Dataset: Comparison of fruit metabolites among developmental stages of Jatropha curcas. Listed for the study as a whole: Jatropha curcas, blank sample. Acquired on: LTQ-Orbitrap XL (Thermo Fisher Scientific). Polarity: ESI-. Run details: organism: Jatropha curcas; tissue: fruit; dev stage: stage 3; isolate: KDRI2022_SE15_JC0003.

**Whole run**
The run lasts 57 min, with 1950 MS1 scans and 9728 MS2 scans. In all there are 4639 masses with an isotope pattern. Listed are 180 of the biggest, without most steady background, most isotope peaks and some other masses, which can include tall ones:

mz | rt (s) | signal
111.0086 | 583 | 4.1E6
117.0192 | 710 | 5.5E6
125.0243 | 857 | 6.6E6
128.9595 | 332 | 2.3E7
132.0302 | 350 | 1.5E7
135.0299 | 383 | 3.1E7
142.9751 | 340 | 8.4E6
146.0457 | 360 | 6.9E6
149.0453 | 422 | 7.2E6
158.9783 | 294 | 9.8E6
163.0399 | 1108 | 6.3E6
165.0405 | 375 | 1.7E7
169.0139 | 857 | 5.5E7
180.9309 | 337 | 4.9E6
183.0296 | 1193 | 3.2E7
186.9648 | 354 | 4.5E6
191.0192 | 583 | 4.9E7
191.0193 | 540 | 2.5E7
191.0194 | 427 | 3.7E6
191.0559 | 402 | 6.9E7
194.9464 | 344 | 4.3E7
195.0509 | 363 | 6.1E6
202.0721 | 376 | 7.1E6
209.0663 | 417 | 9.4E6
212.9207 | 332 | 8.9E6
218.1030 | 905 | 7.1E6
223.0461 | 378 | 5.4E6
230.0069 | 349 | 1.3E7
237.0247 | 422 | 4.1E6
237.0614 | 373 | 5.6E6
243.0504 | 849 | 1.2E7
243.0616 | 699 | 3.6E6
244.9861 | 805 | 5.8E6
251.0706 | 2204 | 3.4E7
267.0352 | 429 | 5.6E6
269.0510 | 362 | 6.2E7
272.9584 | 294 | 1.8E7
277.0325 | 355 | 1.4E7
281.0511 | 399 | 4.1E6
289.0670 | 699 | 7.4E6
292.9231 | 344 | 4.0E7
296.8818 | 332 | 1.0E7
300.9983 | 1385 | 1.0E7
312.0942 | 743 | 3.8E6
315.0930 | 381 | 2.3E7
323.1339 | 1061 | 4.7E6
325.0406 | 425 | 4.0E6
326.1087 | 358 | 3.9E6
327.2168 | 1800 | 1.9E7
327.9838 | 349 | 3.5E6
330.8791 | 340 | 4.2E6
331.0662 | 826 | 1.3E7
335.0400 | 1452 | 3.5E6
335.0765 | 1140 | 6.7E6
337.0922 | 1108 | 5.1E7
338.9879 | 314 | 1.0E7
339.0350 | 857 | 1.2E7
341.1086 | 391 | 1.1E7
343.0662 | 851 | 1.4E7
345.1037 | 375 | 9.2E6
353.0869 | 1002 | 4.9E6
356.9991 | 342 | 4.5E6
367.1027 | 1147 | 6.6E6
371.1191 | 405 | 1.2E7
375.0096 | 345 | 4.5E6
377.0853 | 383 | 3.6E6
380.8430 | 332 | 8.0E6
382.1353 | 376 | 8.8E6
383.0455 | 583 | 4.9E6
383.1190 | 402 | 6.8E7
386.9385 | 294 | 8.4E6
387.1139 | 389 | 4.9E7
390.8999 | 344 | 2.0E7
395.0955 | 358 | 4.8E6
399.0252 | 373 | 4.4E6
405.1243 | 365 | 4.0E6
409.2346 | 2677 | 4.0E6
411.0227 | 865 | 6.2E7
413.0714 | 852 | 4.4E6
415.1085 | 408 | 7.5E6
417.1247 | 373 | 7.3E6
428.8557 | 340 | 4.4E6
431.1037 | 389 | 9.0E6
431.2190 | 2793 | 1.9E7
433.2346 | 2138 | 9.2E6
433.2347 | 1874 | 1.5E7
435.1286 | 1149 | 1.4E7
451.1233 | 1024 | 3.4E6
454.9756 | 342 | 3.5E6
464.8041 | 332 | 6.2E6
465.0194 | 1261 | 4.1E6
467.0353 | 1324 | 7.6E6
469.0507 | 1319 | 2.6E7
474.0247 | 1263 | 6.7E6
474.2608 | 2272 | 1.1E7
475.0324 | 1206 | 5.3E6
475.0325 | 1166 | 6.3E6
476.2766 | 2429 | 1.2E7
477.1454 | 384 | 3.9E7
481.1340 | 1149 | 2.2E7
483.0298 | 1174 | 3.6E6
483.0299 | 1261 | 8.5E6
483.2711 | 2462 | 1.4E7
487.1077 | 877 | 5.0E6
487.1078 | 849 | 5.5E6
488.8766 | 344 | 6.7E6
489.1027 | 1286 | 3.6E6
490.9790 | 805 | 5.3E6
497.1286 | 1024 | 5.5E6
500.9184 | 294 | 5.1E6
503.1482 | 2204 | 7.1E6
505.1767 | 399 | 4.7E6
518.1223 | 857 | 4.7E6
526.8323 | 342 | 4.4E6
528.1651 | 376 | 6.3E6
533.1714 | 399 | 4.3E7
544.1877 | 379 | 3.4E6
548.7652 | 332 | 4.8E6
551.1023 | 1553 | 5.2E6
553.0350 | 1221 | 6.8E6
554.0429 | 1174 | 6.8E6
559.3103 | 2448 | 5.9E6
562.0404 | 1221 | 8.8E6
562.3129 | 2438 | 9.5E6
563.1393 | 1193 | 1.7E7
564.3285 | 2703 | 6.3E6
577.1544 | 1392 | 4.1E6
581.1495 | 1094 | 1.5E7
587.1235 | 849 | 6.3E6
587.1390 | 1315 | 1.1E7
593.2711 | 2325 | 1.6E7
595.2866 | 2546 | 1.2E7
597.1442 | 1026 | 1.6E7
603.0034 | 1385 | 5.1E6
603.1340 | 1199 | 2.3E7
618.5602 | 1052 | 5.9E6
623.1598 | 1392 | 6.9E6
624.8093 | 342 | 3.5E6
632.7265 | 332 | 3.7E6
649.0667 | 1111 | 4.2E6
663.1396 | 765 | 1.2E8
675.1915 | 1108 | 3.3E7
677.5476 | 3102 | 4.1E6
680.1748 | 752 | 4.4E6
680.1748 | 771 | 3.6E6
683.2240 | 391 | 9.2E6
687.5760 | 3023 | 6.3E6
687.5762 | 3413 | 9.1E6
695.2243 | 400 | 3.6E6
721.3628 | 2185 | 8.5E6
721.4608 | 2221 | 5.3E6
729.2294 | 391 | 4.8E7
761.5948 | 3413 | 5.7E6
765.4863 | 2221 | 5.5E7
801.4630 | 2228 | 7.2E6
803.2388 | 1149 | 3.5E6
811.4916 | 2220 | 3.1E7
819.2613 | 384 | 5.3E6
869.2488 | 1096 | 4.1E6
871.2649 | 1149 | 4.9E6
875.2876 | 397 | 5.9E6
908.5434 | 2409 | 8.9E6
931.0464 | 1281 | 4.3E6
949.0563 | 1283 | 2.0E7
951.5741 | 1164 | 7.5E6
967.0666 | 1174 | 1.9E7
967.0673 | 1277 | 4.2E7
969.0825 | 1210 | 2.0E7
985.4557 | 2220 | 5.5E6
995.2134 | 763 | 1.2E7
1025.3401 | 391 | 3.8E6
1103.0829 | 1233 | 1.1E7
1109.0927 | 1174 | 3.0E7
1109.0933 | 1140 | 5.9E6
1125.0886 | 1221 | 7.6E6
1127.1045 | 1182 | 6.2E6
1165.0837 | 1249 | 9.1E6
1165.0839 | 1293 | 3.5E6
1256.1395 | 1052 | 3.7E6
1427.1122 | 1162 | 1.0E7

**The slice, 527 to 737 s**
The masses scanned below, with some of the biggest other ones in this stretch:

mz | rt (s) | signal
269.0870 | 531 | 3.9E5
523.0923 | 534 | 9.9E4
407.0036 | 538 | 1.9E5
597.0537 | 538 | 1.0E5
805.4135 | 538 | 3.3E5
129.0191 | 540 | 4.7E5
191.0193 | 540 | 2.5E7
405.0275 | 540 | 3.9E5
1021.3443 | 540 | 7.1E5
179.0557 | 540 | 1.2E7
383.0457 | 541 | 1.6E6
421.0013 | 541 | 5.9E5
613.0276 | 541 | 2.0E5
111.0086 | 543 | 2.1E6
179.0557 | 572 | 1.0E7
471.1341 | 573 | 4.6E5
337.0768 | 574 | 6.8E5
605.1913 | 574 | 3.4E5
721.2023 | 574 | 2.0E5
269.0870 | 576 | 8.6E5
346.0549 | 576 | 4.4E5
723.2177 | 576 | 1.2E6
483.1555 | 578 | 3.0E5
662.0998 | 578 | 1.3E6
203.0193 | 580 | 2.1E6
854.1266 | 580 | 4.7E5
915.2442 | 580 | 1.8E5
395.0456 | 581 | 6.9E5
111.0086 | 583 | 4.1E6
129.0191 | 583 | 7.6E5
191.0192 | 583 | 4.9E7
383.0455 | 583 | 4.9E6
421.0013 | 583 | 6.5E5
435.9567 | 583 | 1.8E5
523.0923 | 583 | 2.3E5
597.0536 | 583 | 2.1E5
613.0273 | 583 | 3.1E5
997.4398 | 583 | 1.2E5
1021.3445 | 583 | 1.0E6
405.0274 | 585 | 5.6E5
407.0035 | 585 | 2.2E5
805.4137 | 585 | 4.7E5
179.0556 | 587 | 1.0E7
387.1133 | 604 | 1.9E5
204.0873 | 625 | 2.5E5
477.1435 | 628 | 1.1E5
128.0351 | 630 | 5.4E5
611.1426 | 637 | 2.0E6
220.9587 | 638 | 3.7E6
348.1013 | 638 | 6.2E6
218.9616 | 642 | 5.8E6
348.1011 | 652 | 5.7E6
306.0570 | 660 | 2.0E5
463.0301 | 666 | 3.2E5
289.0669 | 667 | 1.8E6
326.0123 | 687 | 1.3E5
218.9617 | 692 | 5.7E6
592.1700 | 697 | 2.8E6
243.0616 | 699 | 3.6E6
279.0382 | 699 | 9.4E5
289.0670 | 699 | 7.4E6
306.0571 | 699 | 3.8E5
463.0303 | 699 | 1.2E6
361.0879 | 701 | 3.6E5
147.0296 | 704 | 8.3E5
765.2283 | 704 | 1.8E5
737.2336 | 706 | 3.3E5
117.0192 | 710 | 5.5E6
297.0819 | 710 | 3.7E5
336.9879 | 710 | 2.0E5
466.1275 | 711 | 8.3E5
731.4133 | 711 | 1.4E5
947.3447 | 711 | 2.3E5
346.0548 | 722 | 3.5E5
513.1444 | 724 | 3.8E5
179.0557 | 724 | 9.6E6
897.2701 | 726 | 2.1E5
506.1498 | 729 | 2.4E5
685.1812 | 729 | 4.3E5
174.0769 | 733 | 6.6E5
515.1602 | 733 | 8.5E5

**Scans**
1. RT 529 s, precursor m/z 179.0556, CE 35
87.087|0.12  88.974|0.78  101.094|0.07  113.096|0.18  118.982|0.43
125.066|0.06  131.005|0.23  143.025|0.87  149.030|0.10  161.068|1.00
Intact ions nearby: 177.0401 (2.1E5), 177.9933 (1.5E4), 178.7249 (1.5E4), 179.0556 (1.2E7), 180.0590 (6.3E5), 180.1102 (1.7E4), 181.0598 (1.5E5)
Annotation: Ion formula probably C6H11O6-. Another ion of the same compound would help confirm this. Much of the strong signal is not assigned to this ion.

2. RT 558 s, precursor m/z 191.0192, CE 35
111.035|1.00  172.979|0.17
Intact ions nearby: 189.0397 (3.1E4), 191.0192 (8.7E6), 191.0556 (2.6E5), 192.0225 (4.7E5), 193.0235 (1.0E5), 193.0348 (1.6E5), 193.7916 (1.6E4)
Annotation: Ion formula probably C6H7O7-. A better scan would help confirm this. Much of the strong signal is not assigned to this ion.

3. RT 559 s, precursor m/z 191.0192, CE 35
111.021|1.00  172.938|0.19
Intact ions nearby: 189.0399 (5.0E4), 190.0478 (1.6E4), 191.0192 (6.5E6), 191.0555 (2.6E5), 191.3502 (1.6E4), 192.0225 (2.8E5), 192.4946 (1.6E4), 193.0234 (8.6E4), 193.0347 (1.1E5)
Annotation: Ion formula probably C6H7O7-. A better scan would help confirm this. Much of the strong signal is not assigned to this ion.

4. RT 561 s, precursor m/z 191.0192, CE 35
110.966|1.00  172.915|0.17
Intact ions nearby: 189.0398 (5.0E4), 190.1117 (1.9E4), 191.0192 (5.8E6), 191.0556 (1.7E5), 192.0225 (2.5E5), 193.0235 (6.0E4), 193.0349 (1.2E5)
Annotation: Reads as inorganic or metal-containing ion. Estimated probability 0.65.

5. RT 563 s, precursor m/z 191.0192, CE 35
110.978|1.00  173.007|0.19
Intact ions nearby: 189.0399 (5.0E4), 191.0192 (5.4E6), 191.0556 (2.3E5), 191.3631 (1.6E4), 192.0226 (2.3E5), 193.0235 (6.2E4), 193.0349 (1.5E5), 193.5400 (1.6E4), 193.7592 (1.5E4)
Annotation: Ion formula C6H7O7-; adduct and structure open. A better scan would help confirm this. Much of the strong signal is not assigned to this ion.

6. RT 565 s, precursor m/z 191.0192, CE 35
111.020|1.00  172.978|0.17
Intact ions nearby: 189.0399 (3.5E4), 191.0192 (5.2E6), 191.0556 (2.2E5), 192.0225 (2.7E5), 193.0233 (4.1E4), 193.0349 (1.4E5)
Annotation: Ion formula probably C6H7O7-. A better scan would help confirm this. Much of the strong signal is not assigned to this ion.

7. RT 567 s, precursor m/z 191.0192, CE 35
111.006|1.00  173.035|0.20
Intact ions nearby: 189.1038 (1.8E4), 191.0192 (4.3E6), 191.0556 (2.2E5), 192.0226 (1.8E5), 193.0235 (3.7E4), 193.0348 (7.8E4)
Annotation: Tentatively Citric acid, O=C(O)CC(O)(CC(=O)O)C(=O)O (C6H8O7, [M-H]-). Much of the strong signal is not assigned to this ion.

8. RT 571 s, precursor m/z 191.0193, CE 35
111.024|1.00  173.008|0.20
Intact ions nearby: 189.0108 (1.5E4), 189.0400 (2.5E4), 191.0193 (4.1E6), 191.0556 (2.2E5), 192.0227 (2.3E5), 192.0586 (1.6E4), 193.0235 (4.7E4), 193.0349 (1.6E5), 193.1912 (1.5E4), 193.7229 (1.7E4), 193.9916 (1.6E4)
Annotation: Ion formula C6H7O7-; adduct and structure open. A better scan would help confirm this. Much of the strong signal is not assigned to this ion.

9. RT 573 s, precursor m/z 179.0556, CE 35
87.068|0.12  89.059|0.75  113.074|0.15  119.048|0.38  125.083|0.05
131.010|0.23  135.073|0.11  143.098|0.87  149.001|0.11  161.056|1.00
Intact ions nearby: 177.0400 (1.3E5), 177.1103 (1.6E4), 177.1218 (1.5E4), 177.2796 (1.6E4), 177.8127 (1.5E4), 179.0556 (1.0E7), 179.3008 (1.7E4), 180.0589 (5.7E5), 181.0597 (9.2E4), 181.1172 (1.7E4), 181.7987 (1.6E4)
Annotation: Ion formula probably C6H11O6-. Another ion of the same compound would help confirm this. Much of the strong signal is not assigned to this ion.

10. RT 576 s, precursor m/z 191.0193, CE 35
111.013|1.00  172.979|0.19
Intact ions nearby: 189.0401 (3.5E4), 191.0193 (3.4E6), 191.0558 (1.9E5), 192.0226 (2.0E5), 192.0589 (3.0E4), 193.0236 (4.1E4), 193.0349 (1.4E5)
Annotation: Ion formula C6H7O7-; adduct and structure open. A better scan would help confirm this. Much of the strong signal is not assigned to this ion.

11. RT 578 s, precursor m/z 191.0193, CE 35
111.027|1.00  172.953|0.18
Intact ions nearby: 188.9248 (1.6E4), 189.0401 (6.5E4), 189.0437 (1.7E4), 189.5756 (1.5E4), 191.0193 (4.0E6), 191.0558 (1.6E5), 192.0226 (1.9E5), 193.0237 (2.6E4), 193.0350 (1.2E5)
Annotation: Ion formula probably C6H7O7-. A better scan would help confirm this. Much of the strong signal is not assigned to this ion.

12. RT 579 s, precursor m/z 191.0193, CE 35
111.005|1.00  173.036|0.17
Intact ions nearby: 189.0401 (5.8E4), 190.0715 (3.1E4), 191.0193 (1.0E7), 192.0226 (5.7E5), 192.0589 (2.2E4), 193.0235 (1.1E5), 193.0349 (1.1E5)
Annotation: Ion formula probably C6H7O7-. Much of the strong signal is not assigned to this ion.

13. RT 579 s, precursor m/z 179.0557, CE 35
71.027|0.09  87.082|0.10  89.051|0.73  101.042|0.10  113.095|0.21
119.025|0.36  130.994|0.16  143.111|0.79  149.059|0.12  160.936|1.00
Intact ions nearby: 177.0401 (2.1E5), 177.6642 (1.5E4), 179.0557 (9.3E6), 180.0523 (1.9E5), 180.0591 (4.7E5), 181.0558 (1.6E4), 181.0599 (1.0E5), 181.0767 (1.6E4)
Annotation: Ion formula probably C6H11O6-. Another ion of the same compound would help confirm this. Much of the strong signal is not assigned to this ion.

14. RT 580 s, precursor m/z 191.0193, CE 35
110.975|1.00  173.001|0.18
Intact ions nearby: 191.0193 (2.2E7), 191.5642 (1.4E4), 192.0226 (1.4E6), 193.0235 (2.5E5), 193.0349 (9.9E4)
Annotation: Reads as inorganic or metal-containing ion. Estimated probability 0.80.

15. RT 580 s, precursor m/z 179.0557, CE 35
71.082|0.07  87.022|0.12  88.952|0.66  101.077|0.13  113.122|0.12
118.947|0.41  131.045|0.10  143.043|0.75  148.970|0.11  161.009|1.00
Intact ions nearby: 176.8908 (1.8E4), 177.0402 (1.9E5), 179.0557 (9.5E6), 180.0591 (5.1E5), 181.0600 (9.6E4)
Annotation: Ion formula C6H11O6-; adduct and structure open. Another ion of the same compound would help confirm this. Much of the strong signal is not assigned to this ion.

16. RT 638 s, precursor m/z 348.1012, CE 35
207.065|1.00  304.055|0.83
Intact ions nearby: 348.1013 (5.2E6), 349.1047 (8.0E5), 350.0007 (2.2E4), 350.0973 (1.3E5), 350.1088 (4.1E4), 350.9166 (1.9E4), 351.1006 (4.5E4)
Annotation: Tentatively Ampicillin, CC1(C)SC2C(NC(=O)C(N)c3ccccc3)C(=O)N2C1C(=O)O or a related isomer (C16H19N3O4S, [M-H]-). A better scan would help confirm this. Estimated probability 0.68.
Peaks: 207.065 C11H11O4- (loss of C5H7N3S)

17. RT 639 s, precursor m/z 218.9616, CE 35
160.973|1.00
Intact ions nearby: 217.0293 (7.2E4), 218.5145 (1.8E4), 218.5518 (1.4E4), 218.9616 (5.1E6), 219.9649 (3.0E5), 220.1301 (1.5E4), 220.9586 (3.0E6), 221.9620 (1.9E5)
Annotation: Ion formula C8H5Cl2O3-; adduct and structure open. A better scan would help confirm this. Much of the strong signal is not assigned to this ion.

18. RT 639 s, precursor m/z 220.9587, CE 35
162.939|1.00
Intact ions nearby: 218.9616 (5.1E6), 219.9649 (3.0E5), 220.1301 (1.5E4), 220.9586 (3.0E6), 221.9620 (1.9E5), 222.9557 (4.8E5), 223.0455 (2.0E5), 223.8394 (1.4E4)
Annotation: Ion formula C8H5Cl2O3-; adduct and structure open. What was isolated is the M+2 isotope of that ion.

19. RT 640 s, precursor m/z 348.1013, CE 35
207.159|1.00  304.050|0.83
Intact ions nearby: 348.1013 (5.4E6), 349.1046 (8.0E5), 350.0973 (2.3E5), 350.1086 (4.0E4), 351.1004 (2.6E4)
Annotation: Ion formula probably C16H18N3O4S-. A better scan would help confirm this. Much of the strong signal is not assigned to this ion.

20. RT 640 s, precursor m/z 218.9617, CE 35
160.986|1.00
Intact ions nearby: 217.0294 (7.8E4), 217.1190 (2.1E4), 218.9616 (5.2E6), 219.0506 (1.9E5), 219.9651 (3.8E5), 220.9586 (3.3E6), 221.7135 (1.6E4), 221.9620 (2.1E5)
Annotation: Ion formula probably C8H5Cl2O3-. Much of the strong signal is not assigned to this ion.

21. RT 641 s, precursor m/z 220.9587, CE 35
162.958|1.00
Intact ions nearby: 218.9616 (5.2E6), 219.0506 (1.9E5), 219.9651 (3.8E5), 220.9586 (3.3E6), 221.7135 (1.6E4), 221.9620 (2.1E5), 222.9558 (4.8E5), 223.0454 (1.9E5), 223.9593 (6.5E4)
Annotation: Ion formula C8H5Cl2O3-; adduct and structure open. What was isolated is the M+2 isotope of that ion.

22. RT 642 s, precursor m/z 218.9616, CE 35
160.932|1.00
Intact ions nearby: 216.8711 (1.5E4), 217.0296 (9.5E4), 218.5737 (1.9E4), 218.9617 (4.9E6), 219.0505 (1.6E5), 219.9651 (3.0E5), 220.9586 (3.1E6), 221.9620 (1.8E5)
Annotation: Ion formula probably C8H5Cl2O3-. Much of the strong signal is not assigned to this ion.

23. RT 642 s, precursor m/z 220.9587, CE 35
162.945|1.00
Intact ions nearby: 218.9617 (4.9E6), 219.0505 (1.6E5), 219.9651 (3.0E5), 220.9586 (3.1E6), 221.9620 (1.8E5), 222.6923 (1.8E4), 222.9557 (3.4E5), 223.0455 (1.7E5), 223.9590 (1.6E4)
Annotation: Ion formula C8H5Cl2O3-; adduct and structure open. What was isolated is the M+2 isotope of that ion.

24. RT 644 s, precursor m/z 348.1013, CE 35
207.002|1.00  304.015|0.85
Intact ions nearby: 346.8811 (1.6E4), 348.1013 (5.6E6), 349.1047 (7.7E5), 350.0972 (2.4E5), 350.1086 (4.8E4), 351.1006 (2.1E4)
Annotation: Ion formula probably C16H18N3O4S-. A better scan would help confirm this. Much of the strong signal is not assigned to this ion.

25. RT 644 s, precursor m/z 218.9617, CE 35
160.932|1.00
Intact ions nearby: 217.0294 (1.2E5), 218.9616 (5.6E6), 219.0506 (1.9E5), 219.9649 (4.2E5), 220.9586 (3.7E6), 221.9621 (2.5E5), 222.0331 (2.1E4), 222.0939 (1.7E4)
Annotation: Ion formula C8H5Cl2O3-; adduct and structure open. A better scan would help confirm this. Much of the strong signal is not assigned to this ion.

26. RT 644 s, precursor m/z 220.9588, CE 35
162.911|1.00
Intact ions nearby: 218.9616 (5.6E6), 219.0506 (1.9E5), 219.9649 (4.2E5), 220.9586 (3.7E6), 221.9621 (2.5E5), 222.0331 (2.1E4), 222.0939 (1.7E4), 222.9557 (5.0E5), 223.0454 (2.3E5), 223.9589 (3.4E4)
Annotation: Ion formula probably C8H5Cl2O3-. What was isolated is the M+2 isotope of that ion.

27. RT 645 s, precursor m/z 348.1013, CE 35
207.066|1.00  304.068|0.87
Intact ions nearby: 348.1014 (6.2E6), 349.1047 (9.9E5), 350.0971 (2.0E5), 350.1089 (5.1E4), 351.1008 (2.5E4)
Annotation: Tentatively Ampicillin, CC1(C)SC2C(NC(=O)C(N)c3ccccc3)C(=O)N2C1C(=O)O or a related isomer (C16H19N3O4S, [M-H]-). A better scan would help confirm this. Estimated probability 0.56.
Peaks: 207.066 C11H11O4- (loss of C5H7N3S)

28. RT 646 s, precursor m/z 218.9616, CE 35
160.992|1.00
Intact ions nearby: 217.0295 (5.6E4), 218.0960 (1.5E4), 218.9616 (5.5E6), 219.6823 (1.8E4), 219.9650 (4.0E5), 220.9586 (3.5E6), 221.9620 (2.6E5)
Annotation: Ion formula C8H5Cl2O3-; adduct and structure open. A better scan would help confirm this. Much of the strong signal is not assigned to this ion.

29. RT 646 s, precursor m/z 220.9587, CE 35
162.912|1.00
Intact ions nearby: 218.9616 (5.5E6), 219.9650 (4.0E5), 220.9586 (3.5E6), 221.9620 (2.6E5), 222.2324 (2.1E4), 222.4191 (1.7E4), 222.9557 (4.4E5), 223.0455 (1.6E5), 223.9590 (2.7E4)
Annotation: Ion formula C8H5Cl2O3-; adduct and structure open. What was isolated is the M+2 isotope of that ion.

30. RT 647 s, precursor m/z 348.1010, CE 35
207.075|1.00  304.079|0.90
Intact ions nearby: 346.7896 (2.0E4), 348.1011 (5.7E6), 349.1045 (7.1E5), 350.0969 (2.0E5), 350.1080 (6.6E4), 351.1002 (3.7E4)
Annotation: Ion formula probably C16H18N3O4S-. A better scan would help confirm this. Much of the strong signal is not assigned to this ion.

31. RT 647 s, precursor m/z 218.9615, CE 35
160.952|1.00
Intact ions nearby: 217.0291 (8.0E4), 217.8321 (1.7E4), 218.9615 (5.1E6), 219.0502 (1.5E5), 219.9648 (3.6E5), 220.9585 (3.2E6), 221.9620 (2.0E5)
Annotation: Ion formula probably C8H5Cl2O3-. Much of the strong signal is not assigned to this ion.

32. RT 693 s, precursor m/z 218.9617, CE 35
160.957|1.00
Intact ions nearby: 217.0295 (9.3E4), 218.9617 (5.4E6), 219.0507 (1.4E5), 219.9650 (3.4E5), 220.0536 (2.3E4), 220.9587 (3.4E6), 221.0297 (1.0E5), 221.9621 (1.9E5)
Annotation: Ion formula C8H5Cl2O3-; adduct and structure open. Estimated probability 0.93.
Peaks: 160.957 C6H3Cl2O- (loss of C2H2O2)

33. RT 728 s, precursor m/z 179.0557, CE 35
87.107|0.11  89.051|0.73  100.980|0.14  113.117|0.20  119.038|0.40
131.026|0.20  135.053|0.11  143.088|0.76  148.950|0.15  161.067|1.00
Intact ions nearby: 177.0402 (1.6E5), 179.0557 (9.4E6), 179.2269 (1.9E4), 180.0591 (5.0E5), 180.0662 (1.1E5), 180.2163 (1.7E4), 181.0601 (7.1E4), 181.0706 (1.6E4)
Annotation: Ion formula probably C6H11O6-. A better scan would help confirm this. Much of the strong signal is not assigned to this ion.

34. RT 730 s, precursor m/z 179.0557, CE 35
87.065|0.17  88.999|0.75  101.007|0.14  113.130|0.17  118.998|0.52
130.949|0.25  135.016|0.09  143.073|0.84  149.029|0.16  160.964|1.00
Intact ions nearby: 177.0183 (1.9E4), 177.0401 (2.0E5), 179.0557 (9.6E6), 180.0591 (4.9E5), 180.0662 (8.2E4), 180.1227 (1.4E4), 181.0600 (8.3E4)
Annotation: Ion formula probably C6H11O6-. A better scan would help confirm this. Much of the strong signal is not assigned to this ion.

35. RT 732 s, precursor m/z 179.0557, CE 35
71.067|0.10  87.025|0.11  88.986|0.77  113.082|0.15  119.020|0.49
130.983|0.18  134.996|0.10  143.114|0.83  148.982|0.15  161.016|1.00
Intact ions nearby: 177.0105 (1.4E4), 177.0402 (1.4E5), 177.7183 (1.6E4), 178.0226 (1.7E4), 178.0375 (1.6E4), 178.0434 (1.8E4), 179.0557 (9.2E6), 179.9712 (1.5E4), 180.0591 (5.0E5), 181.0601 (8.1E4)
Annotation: Ion formula probably C6H11O6-. A better scan would help confirm this. Much of the strong signal is not assigned to this ion.

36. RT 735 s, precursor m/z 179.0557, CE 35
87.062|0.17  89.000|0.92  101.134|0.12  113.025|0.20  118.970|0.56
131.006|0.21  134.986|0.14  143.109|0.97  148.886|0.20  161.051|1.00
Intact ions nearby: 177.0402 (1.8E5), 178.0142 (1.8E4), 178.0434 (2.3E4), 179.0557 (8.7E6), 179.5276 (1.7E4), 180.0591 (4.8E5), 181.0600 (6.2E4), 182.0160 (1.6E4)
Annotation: Ion formula probably C6H11O6-. Another ion of the same compound would help confirm this. Much of the strong signal is not assigned to this ion.

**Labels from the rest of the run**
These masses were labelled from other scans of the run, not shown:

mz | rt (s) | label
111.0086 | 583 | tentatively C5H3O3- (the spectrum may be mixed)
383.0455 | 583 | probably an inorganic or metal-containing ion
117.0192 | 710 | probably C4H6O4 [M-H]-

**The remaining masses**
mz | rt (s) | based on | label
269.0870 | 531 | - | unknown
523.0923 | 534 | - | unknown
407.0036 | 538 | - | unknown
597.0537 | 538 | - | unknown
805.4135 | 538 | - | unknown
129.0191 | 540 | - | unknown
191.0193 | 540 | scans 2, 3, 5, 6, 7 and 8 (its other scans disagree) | tentatively Citric acid, C6H8O7 [M-H]- (the spectrum may be mixed)
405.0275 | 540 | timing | probably [2M+Na-2H]- of the molecule that gives 191.0193 (tentatively Citric acid)
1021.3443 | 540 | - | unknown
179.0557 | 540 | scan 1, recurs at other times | tentatively C6H11O6- (the spectrum may be mixed) (perhaps background, or a peak's tail)
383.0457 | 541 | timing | probably [2M-H]- of the molecule that gives 191.0193 (tentatively Citric acid)
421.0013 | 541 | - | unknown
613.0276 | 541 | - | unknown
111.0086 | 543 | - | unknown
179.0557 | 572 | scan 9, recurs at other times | tentatively C6H11O6- (the spectrum may be mixed) (perhaps background, or a peak's tail)
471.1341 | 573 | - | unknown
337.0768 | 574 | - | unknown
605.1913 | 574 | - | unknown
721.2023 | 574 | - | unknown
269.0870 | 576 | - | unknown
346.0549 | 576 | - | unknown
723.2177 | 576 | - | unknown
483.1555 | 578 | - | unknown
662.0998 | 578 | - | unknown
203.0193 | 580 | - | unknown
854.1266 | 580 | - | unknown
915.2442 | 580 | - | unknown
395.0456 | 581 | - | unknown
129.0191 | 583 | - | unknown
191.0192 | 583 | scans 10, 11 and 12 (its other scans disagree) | probably C6H7O7- (the spectrum may be mixed)
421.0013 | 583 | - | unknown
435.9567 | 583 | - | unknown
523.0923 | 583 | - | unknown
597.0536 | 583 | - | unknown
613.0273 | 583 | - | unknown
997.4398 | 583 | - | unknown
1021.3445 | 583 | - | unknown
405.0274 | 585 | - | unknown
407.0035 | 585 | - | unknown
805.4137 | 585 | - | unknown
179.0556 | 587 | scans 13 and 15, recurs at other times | tentatively C6H11O6- (the spectrum may be mixed) (perhaps background, or a peak's tail)
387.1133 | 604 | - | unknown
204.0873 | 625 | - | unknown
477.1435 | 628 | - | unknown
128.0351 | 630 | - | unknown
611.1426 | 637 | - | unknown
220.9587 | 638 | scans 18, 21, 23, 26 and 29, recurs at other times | perhaps an isotope peak of C8H5Cl2O3- (perhaps background, or a peak's tail)
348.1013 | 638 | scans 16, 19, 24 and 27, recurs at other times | tentatively Ampicillin or an isomer, C16H19N3O4S [M-H]- (perhaps background, or a peak's tail)
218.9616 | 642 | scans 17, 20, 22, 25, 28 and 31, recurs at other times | probably C8H5Cl2O3- (the spectrum may be mixed) (perhaps background, or a peak's tail)
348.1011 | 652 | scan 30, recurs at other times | tentatively C16H18N3O4S- (the spectrum may be mixed) (perhaps background, or a peak's tail)
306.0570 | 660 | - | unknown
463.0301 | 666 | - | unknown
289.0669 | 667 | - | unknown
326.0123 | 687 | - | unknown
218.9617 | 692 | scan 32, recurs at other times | C8H5Cl2O3- (perhaps background, or a peak's tail)
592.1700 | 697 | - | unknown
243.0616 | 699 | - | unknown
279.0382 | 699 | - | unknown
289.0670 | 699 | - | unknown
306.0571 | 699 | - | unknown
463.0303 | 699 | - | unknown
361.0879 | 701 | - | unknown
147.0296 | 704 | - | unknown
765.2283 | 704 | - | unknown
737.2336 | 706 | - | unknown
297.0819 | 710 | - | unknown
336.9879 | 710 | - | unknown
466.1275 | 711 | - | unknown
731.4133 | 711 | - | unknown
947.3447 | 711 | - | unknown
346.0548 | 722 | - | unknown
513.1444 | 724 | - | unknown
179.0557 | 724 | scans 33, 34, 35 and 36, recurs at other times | tentatively C6H11O6- (the spectrum may be mixed) (perhaps background, or a peak's tail)
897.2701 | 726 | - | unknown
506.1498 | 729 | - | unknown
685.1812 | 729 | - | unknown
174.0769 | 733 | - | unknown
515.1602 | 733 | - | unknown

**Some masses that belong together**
- At 540 s, 3 masses probably come from one molecule, tentatively Citric acid (C6H8O7): 191.0193 [M-H]-, 383.0457 [2M-H]- and 405.0275 [2M+Na-2H]-.